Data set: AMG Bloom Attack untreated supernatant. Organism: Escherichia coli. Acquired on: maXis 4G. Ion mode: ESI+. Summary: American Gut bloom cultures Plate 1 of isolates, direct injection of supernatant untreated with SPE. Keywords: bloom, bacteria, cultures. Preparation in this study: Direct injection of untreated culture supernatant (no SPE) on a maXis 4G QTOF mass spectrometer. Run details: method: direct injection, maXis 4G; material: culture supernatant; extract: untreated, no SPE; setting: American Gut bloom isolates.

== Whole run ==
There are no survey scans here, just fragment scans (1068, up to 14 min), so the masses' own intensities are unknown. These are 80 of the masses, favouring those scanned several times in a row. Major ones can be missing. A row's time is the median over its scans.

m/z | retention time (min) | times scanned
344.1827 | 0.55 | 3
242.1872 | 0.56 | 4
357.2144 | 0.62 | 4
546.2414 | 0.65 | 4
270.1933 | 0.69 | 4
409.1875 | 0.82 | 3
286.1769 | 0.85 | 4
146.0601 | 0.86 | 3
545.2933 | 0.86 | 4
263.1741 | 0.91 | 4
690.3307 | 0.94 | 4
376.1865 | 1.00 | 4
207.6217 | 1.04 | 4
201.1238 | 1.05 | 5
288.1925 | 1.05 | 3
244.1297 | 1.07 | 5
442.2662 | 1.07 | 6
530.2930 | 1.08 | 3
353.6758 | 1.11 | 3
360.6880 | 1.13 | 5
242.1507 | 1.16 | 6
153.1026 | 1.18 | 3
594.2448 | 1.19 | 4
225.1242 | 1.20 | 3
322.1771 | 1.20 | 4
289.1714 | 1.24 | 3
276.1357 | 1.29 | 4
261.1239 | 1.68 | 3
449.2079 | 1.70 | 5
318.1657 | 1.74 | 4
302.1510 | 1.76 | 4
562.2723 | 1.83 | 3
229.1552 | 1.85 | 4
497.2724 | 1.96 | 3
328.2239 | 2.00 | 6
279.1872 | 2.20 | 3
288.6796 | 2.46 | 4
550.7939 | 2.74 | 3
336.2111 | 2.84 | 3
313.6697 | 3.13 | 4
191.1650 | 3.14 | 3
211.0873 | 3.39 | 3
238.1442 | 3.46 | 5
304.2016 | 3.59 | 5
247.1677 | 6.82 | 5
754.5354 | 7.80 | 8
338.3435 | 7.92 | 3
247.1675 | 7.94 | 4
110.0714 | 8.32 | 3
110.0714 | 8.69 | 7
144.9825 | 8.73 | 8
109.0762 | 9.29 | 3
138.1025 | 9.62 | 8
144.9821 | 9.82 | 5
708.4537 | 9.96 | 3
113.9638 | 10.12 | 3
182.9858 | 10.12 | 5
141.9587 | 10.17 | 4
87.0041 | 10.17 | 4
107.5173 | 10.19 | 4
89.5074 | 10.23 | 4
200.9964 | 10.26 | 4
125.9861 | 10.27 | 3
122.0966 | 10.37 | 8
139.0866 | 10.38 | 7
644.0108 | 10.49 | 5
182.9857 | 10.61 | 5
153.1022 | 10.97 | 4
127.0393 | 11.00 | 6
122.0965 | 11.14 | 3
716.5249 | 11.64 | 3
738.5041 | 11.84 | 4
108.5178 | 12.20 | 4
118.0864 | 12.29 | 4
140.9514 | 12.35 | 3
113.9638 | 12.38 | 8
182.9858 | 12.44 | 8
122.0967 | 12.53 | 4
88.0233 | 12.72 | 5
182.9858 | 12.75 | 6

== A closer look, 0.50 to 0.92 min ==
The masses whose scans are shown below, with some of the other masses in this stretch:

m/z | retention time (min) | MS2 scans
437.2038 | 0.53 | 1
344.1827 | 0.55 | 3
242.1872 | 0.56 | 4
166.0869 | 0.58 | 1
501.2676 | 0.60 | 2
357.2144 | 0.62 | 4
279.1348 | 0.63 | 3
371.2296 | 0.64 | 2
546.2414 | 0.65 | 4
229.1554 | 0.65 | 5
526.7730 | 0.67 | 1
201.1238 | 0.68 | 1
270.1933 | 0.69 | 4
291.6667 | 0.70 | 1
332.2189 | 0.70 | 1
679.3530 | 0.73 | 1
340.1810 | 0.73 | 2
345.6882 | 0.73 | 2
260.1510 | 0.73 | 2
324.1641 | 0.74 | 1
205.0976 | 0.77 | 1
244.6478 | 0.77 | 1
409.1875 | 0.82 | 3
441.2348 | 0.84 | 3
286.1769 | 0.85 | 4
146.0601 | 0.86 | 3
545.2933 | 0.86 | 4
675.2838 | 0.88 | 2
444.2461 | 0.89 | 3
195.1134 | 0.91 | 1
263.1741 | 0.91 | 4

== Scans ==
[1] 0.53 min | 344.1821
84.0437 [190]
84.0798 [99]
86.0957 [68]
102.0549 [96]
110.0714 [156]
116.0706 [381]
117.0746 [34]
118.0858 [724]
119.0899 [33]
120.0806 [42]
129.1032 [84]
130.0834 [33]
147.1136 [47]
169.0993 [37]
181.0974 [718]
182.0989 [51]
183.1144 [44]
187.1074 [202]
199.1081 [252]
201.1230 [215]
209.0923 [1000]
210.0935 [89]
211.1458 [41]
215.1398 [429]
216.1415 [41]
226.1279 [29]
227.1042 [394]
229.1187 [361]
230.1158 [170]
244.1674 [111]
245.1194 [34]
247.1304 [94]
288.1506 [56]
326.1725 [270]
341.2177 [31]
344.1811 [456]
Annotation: [M+H]+ of C15H25N3O6; a weak lead is Glu-Val-Pro, CC(C)C(NC(=O)C(N)CCC(=O)O)C(=O)N1CCCC1C(=O)O or something close to it. Estimated probability 0.69.
Fragment ions: 84.0437 C4H6NO+; 84.0798 C5H10N+; 86.0957 C5H12N+; 102.0549 C4H8NO2+; 110.0714 C5H8N3+; 116.0706 C5H10NO2+; 118.0858 C5H12NO2+; 120.0806 C8H10N+; 129.1032 C6H13N2O+; 147.1136 C6H15N2O2+ loss of C9H11NO4; 181.0974 C9H13N2O2+ loss of C6H13NO4; 187.1074 C8H15N2O3+ loss of C7H11NO3; 199.1081 C9H15N2O3+ loss of C6H11NO3; 201.1230 C9H17N2O3+ loss of C6H9NO3; 209.0923 C10H13N2O3+ loss of C5H13NO3; 215.1398 C10H19N2O3+ loss of C5H7NO3; 227.1042 C10H15N2O4+ loss of C5H11NO2; 229.1187 C10H17N2O4+ loss of C5H9NO2; 247.1304 C10H19N2O5+ loss of C5H7NO; 326.1725 C15H24N3O5+ loss of H2O; 344.1811 C15H26N3O6+ (precursor)

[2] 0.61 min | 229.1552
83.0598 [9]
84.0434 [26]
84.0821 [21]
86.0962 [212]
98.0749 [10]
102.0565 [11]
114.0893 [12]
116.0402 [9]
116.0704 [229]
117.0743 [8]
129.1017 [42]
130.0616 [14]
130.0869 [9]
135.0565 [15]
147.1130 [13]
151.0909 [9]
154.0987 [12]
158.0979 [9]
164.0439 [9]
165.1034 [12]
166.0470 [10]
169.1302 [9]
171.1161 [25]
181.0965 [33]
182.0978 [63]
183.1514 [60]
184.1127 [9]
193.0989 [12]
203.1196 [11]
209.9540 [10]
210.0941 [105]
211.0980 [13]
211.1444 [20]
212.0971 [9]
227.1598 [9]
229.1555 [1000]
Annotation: Likely formula C11H20N2O3 ([M+H]+, ion C11H21N2O3+). Estimated probability 0.84.
Fragment ions: 83.0598 C4H7N2+ loss of C7H14O3; 84.0434 C4H6NO+ loss of C7H15NO2; 86.0962 C5H12N+ loss of C6H9NO3; 116.0704 C5H10NO2+ loss of C6H11NO; 129.1017 C6H13N2O+ loss of C5H8O2; 130.0869 C6H12NO2+ loss of C5H9NO; 147.1130 C6H15N2O2+ loss of C5H6O; 165.1034 C9H13N2O+; 181.0965 C9H13N2O2+; 211.1444 C11H19N2O2+ loss of H2O; 229.1555 C11H21N2O3+ (precursor)

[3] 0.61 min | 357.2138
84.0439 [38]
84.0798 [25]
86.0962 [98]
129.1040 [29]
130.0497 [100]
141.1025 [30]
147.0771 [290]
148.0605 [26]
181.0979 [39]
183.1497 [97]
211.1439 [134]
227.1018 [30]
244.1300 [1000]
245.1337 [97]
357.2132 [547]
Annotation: [M+H]+ of C16H28N4O5; a weak lead is Ile-Pro-Gln, CCC(C)C(N)C(=O)N1CCCC1C(=O)NC(CCC(N)=O)C(=O)O or something close to it. Estimated probability 0.50.
Possible structures for C16H28N4O5 [M+H]+ (probability): Ile-Pro-Gln, CCC(C)C(N)C(=O)N1CCCC1C(=O)NC(CCC(N)=O)C(=O)O, p=12%; Leu-Pro-Gln, CC(C)CC(N)C(=O)N1CCCC1C(=O)NC(CCC(N)=O)C(=O)O, p=12%; other, p=76%
Fragment ions: 86.0962 C5H12N+; 130.0497 C5H8NO3+; 147.0771 C5H11N2O3+; 183.1497 C10H19N2O+ loss of C6H10N2O4; 211.1439 C11H19N2O2+ loss of C5H10N2O3; 244.1300 C10H18N3O4+ loss of C6H11NO; 357.2132 C16H29N4O5+ (precursor)

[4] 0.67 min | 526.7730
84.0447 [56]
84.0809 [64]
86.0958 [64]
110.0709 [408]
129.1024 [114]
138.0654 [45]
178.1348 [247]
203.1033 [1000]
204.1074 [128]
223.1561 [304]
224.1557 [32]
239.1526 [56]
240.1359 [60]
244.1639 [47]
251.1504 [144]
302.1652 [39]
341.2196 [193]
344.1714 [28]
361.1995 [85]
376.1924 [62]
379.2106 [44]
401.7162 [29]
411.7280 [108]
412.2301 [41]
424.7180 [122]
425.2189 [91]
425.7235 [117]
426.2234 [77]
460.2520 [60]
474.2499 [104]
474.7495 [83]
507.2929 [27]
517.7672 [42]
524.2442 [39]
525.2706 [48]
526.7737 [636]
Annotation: Fragments with one fitting formula: 110.0709 C5H8N3+, 86.0958 C5H12N+, 84.0809 C5H10N+, 84.0447 C4H6NO+. No confident formula. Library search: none.

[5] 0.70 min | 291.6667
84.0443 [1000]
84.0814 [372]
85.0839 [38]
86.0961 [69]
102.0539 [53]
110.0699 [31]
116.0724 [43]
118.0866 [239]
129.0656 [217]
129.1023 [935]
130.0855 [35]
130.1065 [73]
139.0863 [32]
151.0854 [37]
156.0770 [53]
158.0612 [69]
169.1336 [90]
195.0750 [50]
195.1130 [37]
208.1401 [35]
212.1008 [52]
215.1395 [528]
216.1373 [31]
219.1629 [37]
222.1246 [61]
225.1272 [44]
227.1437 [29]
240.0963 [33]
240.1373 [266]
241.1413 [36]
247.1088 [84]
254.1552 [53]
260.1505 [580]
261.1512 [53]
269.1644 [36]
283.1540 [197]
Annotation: Fragments with one fitting formula: 86.0961 C5H12N+, 84.0814 C5H10N+, 84.0443 C4H6NO+. No confident formula. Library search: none.

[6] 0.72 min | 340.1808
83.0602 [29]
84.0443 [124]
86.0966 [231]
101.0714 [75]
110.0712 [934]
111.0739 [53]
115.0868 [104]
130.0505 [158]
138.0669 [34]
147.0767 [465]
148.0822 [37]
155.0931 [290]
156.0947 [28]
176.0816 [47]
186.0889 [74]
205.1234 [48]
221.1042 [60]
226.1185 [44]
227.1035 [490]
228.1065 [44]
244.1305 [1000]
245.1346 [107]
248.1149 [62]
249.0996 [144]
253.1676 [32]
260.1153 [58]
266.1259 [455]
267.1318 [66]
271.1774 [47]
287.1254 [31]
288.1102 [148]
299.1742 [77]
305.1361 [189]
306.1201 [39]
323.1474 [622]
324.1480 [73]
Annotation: Fragments with one fitting formula: 130.0505 C5H8NO3+, 115.0868 C5H11N2O+, 101.0714 C4H9N2O+, 86.0966 C5H12N+, 84.0443 C4H6NO+. No confident formula. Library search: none.

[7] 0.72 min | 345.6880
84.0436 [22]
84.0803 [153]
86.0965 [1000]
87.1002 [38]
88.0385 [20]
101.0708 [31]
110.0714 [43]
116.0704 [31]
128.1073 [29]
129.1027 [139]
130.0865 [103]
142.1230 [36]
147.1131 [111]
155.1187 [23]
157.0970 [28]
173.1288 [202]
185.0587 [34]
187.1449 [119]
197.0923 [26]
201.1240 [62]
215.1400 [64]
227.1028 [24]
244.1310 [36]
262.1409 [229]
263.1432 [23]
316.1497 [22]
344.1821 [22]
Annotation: Fragments with one fitting formula: 129.1027 C6H13N2O+, 86.0965 C5H12N+, 84.0803 C5H10N+. No confident formula. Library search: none.

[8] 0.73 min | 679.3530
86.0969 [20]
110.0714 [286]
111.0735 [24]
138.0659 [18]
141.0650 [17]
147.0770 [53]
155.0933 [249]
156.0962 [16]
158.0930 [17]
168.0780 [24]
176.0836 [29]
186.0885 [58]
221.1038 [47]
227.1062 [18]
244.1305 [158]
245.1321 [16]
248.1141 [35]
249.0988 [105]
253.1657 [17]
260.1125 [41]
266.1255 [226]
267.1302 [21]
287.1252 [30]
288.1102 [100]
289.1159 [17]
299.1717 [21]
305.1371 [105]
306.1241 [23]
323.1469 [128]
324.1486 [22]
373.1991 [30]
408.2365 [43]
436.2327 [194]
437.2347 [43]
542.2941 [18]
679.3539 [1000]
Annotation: Likely formula C29H46N10O9 ([M+H]+, ion C29H47N10O9+). Estimated probability 0.96.
Fragment ions: 86.0969 C5H12N+; 110.0714 C5H8N3+; 138.0659 C6H8N3O+; 147.0770 C5H11N2O3+; 155.0933 C6H11N4O+; 158.0930 C6H12N3O2+; 176.0836 C11H12O2+•; 221.1038 C10H13N4O2+; 227.1062 C15H15O2+; 249.0988 C11H13N4O3+; 260.1125 C11H18NO6+; 266.1255 C11H16N5O3+; 288.1102 C13H14N5O3+; 679.3539 C29H47N10O9+ (precursor)

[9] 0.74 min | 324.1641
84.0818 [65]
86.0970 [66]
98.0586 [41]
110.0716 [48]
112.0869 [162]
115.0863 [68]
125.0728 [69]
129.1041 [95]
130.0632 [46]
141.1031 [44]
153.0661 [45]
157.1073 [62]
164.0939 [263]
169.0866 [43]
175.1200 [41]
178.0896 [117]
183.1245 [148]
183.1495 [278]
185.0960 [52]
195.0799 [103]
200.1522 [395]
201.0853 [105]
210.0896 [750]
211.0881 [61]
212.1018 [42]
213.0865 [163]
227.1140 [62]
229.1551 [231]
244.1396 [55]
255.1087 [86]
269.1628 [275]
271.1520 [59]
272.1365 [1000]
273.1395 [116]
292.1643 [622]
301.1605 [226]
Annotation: Fragments with one fitting formula: 115.0863 C5H11N2O+, 86.0970 C5H12N+, 84.0818 C5H10N+. No confident formula. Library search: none.

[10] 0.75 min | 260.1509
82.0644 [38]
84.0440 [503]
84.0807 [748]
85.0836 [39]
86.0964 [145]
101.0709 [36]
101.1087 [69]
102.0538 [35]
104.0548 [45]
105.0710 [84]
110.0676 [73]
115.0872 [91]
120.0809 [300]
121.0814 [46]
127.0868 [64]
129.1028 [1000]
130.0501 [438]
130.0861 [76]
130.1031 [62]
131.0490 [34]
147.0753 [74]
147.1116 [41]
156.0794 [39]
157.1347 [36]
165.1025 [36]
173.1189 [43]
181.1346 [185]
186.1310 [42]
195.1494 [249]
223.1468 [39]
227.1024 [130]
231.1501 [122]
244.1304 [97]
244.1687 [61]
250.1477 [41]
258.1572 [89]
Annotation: Tentative composition C13H18N5O+. The call may need more than this one scan. Estimated probability 0.77.
Possible structures for C13H17N5O [M+H]+ (probability): 1,N6-Hydroxy-epoxyoctenal-adenine, CCCCCC(O)c1cnc2c3[nH]cnc3ncn12, p=50%; other, p=50%
Fragment ions: 84.0440 C4H6NO+ loss of C9H12N4; 84.0807 C5H10N+ loss of C8H8N4O; 86.0964 C5H12N+ loss of C8H6N4O; 115.0872 C5H11N2O+ loss of C8H7N3; 120.0809 C8H10N+ loss of C5H8N4O; 127.0868 C6H11N2O+ loss of C7H7N3; 129.1028 C6H13N2O+ loss of C7H5N3

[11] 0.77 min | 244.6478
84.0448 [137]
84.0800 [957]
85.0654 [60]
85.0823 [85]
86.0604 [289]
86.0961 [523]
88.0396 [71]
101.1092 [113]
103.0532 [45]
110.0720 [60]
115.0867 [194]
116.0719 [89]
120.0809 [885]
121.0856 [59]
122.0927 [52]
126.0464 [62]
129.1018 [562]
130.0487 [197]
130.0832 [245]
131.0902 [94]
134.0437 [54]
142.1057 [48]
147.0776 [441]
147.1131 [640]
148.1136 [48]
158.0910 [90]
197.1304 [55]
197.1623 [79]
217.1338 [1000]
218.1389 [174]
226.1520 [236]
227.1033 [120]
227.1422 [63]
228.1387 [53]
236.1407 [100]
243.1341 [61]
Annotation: No confident formula. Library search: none.

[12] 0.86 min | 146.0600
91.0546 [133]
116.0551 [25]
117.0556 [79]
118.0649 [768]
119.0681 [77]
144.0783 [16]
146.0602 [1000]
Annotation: Composition C9H8NO+; not identified further. Estimated probability 1.00.
Fragment ions: 91.0546 C7H7+ loss of C2HNO; 118.0649 C8H8N+ loss of CO; 146.0602 C9H8NO+ (precursor)

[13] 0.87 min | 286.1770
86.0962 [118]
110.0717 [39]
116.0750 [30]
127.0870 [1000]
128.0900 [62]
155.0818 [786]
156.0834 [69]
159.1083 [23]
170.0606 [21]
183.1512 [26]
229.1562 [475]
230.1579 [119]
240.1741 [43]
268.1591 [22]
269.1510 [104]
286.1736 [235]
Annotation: Likely formula C13H23N3O4 ([M+H]+, ion C13H24N3O4+). Estimated probability 0.96. Class: Polypeptides.
Possible structures for C13H23N3O4 [M+H]+ (probability): Gly-Pro-Leu, CC(C)CC(NC(=O)C1CCCN1C(=O)CN)C(=O)O, p=23%; Gly-Pro-Ile, CCC(C)C(NC(=O)C1CCCN1C(=O)CN)C(=O)O, p=19%; other, p=58%
Fragment ions: 86.0962 C5H12N+; 127.0870 C6H11N2O+ loss of C7H13NO3; 155.0818 C7H11N2O2+ loss of C6H13NO2; 229.1562 C11H21N2O3+ loss of C2H3NO; 269.1510 C13H21N2O4+ loss of NH3; 286.1736 C13H24N3O4+ (precursor)

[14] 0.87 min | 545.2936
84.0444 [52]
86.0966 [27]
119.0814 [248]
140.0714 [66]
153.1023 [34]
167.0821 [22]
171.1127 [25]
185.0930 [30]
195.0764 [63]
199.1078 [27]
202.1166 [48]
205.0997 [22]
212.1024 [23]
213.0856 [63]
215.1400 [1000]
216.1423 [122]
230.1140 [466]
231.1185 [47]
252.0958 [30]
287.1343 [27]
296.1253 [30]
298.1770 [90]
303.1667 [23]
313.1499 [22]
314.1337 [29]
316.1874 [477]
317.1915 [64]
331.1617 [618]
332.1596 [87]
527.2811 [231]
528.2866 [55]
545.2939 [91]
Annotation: Likely formula C23H40N6O9 ([M+H]+, ion C23H41N6O9+). Estimated probability 0.98. Class: Carboxylic acids and derivatives.
Possible structures for C23H40N6O9 [M+H]+ (probability): CC(C)C(NC(=O)C1CCCN1C(=O)C(NC(=O)C(CCC(N)=O)NC(=O)C(N)C(C)O)C(C)O)C(=O)O (in silico), p=22%; other, p=78%
Fragment ions: 84.0444 C4H6NO+; 119.0814 C4H11N2O2+; 140.0714 C7H10NO2+; 195.0764 C9H11N2O3+; 215.1400 C10H19N2O3+; 230.1140 C9H16N3O4+; 298.1770 C14H24N3O4+; 316.1874 C14H26N3O5+; 331.1617 C13H23N4O6+; 527.2811 C23H39N6O8+ loss of H2O; 545.2939 C23H41N6O9+ (precursor)

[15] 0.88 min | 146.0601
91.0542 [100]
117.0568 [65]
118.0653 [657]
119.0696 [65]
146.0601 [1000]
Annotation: Composition C9H8NO+; not identified further. Estimated probability 1.00.
Fragment ions: 91.0542 C7H7+ loss of C2HNO; 118.0653 C8H8N+ loss of CO; 146.0601 C9H8NO+ (precursor)

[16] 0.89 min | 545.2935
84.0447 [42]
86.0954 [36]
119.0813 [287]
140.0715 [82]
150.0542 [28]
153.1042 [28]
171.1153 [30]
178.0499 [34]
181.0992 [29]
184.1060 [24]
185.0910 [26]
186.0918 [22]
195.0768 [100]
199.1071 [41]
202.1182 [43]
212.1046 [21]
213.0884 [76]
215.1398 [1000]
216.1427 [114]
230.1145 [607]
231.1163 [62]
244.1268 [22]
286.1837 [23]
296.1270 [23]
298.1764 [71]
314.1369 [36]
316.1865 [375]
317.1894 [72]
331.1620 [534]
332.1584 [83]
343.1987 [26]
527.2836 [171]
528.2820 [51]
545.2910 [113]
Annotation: Likely formula C23H40N6O9 ([M+H]+, ion C23H41N6O9+). Estimated probability 0.98. Class: Carboxylic acids and derivatives.
Possible structures for C23H40N6O9 [M+H]+ (probability): CC(C)C(NC(=O)C1CCCN1C(=O)C(NC(=O)C(CCC(N)=O)NC(=O)C(N)C(C)O)C(C)O)C(=O)O (in silico), p=22%; other, p=78%
Fragment ions: 84.0447 C4H6NO+; 119.0813 C4H11N2O2+; 140.0715 C7H10NO2+; 195.0768 C9H11N2O3+; 199.1071 C9H15N2O3+; 202.1182 C8H16N3O3+; 215.1398 C10H19N2O3+; 230.1145 C9H16N3O4+; 298.1764 C14H24N3O4+; 316.1865 C14H26N3O5+; 331.1620 C13H23N4O6+; 527.2836 C23H39N6O8+ loss of H2O; 545.2910 C23H41N6O9+ (precursor)

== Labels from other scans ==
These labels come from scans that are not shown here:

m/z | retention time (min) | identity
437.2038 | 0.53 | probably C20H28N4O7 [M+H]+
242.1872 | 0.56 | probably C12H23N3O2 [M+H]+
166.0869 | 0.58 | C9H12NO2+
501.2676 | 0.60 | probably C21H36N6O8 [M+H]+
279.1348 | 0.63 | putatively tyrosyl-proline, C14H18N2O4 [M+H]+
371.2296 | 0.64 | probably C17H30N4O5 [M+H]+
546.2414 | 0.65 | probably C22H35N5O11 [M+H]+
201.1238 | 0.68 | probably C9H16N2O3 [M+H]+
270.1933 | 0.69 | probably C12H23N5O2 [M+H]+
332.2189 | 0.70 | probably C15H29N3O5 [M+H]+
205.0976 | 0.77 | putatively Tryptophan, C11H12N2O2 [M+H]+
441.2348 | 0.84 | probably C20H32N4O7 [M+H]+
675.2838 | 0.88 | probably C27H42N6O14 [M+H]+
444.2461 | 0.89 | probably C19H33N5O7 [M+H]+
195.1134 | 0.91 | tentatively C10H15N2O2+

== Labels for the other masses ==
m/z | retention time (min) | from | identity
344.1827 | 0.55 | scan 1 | tentatively Glu-Val-Pro or an isomer, C15H25N3O6 [M+H]+
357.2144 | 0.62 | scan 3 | tentatively Ile-Pro-Gln or an isomer, C16H28N4O5 [M+H]+
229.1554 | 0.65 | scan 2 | probably C11H20N2O3 [M+H]+
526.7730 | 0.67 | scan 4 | unassigned
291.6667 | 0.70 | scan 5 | unassigned
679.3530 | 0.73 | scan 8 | probably C29H46N10O9 [M+H]+
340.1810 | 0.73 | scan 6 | unassigned
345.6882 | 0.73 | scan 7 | unassigned
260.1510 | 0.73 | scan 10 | tentatively C13H18N5O+
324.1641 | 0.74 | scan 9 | unassigned
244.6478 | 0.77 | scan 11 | unassigned
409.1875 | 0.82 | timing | probably [2M+H]+ of the molecule that gives 205.0976 (putatively Tryptophan)
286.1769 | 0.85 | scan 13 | probably C13H23N3O4 [M+H]+
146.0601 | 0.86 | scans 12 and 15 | C9H8NO+
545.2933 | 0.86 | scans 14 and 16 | probably C23H40N6O9 [M+H]+
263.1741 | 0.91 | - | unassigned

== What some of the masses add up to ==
- At 0.77 min, 2 masses probably come from one molecule, putatively Tryptophan (C11H12N2O2): 205.0976 [M+H]+ and 409.1875 [2M+H]+.